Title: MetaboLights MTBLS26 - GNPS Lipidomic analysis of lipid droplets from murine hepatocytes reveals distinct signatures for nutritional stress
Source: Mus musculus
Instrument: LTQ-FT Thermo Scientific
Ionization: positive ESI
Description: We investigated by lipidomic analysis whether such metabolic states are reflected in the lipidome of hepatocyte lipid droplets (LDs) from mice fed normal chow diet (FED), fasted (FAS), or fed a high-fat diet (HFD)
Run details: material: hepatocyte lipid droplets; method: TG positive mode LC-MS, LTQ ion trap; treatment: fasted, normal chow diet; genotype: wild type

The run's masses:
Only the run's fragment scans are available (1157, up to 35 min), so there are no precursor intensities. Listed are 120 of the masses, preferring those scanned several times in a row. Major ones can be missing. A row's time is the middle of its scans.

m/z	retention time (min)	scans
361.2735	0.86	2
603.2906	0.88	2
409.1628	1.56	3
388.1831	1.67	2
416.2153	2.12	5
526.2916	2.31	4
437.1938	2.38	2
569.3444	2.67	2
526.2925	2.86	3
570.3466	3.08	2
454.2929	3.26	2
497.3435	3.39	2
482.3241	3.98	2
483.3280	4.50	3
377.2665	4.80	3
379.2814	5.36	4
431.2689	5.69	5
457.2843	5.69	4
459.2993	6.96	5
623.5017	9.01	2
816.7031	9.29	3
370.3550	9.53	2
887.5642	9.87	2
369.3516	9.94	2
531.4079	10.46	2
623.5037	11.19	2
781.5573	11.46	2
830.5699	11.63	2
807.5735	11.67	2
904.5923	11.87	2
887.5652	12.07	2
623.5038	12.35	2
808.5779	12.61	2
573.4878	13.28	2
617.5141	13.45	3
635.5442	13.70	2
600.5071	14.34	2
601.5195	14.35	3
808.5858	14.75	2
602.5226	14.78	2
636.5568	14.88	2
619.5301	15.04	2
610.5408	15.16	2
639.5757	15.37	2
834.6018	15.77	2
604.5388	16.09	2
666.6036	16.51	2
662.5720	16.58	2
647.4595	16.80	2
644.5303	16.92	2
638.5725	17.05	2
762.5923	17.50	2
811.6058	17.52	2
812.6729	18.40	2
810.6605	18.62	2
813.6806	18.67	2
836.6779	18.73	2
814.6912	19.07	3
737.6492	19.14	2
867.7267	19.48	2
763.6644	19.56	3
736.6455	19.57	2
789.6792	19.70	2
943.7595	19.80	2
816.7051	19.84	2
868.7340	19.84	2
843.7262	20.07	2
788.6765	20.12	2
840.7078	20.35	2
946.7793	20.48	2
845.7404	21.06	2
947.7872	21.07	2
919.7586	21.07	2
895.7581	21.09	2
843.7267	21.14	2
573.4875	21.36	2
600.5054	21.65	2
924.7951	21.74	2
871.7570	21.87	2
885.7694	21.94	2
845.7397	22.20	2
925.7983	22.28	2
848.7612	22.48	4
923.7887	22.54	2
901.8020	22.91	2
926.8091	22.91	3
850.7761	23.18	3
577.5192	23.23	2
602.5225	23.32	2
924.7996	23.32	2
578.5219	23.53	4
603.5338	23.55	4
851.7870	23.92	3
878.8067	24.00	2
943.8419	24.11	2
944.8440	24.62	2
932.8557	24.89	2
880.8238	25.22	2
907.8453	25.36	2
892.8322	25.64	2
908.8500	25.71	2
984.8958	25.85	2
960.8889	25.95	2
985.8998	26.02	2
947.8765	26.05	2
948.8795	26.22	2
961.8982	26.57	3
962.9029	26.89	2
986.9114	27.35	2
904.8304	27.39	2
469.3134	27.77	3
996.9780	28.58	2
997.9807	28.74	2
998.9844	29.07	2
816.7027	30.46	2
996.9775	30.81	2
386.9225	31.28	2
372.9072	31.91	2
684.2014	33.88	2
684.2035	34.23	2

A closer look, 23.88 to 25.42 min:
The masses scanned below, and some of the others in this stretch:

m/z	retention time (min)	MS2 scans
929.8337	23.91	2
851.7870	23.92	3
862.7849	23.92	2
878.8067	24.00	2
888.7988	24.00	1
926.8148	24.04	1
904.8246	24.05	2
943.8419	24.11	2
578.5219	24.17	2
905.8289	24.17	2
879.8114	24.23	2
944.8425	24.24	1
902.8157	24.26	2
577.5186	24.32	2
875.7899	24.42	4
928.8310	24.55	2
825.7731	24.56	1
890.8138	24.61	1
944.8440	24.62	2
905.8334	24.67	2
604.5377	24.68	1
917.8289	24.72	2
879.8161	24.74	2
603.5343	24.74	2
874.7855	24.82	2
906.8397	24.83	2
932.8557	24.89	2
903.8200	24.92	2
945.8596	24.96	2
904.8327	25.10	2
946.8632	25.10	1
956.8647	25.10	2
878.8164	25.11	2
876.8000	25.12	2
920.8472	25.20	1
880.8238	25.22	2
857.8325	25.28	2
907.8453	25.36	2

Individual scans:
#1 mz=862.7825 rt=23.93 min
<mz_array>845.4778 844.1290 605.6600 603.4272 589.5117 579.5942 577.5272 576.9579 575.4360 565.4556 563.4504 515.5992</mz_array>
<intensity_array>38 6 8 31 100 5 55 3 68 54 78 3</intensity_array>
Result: Tentative composition C54H104NO6+.

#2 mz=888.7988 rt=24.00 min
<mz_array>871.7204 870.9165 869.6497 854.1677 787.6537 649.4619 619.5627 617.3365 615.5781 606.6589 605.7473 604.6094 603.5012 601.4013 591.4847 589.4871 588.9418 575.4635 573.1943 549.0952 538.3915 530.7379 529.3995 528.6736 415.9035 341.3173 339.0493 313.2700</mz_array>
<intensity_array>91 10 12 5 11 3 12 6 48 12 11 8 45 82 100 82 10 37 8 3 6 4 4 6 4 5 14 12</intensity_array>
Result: Tentative composition C56H106NO6+.
Peak formulas, by exact mass:
619.5627 = C40H75O4+
606.6589 = C41H84NO+
603.5012 = C38H67O5+
589.4871 = C37H65O5+
575.4635 = C36H63O5+
341.3173 = C25H41+

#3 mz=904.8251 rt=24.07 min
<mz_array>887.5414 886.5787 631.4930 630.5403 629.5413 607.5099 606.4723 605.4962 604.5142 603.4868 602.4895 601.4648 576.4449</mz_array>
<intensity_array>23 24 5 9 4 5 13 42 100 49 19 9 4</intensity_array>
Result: Tentative composition C57H108NO6+. What was isolated is the M+2 isotope of that ion.

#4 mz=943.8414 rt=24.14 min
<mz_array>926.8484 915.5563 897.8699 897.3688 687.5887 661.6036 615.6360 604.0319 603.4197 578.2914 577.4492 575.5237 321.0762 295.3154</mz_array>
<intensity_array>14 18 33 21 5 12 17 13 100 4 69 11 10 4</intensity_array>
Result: Tentative composition C59H111N2O6+. This ion alone may not settle the call. Some main peaks are unassigned, so the spectrum may be mixed.

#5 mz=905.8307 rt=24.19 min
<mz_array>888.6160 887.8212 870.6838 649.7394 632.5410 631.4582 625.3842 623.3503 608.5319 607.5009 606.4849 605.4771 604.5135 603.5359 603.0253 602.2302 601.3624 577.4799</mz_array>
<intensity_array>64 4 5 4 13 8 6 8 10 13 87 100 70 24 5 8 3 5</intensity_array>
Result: Tentative composition C56H109N2O6+. This ion alone may not settle the call.
Peak formulas, by exact mass:
607.5009 = C36H67N2O5+
577.4799 = C36H65O5+

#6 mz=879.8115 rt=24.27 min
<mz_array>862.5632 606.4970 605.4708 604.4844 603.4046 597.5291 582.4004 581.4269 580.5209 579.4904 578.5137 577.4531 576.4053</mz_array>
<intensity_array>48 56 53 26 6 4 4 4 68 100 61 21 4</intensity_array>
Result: Tentative composition C54H107N2O6+. This ion alone may not settle the call.
Peak formulas, by exact mass:
578.5137 = C36H68NO4+

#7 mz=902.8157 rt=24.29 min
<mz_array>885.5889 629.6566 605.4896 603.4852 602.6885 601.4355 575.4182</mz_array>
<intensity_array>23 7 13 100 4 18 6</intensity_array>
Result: Tentative composition C57H108NO6+.
Peak formulas, by exact mass:
629.6566 = C44H85O+

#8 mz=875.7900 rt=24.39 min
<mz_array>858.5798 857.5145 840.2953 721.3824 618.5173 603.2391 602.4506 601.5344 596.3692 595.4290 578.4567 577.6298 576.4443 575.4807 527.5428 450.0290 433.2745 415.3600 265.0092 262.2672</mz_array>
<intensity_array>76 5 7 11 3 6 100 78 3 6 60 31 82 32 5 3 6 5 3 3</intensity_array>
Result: Tentative composition C55H104NO6+. What was isolated is the M+1 isotope of that ion.

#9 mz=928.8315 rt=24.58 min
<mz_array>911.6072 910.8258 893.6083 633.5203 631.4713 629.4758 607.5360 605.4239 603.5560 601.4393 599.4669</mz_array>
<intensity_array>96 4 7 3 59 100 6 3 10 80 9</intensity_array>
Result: Tentative composition C59H110NO6+. Some main peaks are unassigned, so the spectrum may be mixed.

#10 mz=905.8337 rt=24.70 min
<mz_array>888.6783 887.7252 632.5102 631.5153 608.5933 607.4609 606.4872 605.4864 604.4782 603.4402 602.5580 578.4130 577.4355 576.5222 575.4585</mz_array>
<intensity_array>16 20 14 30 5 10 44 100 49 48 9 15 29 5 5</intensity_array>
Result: Tentative composition C57H110NO6+. What was isolated is the M+1 isotope of that ion.

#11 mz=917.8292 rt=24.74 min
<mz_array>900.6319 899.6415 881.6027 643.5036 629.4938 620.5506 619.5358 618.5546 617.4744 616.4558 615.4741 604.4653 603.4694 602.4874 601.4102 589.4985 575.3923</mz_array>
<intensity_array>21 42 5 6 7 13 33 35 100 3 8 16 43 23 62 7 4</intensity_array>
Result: Tentative composition C57H109N2O6+. This ion alone may not settle the call. Some main peaks are unassigned, so the spectrum may be mixed.

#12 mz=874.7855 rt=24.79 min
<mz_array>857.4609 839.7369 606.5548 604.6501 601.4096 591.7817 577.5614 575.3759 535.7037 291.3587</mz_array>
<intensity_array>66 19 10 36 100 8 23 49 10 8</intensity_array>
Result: Tentative composition C55H104NO6+. Some main peaks are unassigned, so the spectrum may be mixed.

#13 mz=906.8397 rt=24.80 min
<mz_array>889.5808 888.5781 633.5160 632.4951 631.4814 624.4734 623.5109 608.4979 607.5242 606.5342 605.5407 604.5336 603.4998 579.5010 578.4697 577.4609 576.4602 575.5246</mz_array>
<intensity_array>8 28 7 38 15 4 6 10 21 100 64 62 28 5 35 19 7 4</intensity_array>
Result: Tentative composition C57H110NO6+. What was isolated is the M+2 isotope of that ion.

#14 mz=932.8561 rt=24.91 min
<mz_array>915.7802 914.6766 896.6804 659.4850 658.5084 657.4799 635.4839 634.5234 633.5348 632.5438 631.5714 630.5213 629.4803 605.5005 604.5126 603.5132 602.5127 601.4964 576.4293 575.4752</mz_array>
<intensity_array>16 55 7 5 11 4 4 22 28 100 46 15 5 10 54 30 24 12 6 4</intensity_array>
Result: Tentative composition C59H114NO6+. Some main peaks are unassigned, so the spectrum may be mixed.

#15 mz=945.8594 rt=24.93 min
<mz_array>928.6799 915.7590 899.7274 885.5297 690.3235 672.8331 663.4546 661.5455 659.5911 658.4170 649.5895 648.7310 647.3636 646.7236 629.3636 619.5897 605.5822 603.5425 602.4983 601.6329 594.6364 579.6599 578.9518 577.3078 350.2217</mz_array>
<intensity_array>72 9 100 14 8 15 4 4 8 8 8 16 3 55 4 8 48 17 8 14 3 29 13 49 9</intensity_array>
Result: Tentative composition C59H113N2O6+. This ion alone may not settle the call. Some main peaks are unassigned, so the spectrum may be mixed.

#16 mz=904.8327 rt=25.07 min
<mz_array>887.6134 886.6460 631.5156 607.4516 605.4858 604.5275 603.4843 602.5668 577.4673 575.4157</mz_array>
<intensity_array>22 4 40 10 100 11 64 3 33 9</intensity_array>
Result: Tentative composition C57H110NO6+. Some main peaks are unassigned, so the spectrum may be mixed.

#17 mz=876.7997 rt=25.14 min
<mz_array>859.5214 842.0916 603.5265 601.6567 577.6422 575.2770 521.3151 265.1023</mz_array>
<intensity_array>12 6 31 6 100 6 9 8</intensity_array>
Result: Tentative composition C55H106NO6+.

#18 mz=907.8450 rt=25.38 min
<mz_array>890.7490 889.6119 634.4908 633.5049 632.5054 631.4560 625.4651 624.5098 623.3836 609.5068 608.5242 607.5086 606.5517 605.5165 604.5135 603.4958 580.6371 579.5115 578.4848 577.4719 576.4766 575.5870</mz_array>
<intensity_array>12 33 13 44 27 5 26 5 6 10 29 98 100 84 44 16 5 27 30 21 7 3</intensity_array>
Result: Tentative composition C57H112NO6+. What was isolated is the M+1 isotope of that ion.

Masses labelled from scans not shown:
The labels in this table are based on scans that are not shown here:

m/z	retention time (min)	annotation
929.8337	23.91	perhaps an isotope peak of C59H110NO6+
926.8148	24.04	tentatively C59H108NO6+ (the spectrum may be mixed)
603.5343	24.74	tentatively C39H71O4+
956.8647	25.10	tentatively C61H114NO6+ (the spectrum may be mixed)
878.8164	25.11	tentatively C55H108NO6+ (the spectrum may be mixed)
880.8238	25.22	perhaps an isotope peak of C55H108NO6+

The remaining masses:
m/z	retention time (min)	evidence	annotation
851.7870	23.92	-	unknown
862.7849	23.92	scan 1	tentatively C54H104NO6+
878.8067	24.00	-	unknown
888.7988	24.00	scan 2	tentatively C56H106NO6+
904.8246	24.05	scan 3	perhaps an isotope peak of C57H108NO6+
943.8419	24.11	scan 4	tentatively C59H111N2O6+ (the spectrum may be mixed)
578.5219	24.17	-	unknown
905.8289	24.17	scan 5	tentatively C56H109N2O6+
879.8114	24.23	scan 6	tentatively C54H107N2O6+
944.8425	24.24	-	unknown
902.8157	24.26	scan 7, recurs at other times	tentatively C57H108NO6+ (perhaps background, or a peak's tail)
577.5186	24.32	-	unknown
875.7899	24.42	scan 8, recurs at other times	perhaps an isotope peak of C55H104NO6+ (perhaps background, or a peak's tail)
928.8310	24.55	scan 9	tentatively C59H110NO6+ (the spectrum may be mixed)
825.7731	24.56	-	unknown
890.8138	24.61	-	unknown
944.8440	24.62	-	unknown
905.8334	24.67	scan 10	perhaps an isotope peak of C57H110NO6+
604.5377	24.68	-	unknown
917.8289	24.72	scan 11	tentatively C57H109N2O6+ (the spectrum may be mixed)
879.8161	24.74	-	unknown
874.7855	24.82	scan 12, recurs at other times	tentatively C55H104NO6+ (the spectrum may be mixed) (perhaps background, or a peak's tail)
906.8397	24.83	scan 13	perhaps an isotope peak of C57H110NO6+
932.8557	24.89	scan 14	tentatively C59H114NO6+ (the spectrum may be mixed)
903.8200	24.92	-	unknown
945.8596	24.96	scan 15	tentatively C59H113N2O6+ (the spectrum may be mixed)
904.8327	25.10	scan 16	tentatively C57H110NO6+ (the spectrum may be mixed)
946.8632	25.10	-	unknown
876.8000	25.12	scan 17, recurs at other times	tentatively C55H106NO6+ (perhaps background, or a peak's tail)
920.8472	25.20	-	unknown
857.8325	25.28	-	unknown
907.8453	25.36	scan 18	perhaps an isotope peak of C57H112NO6+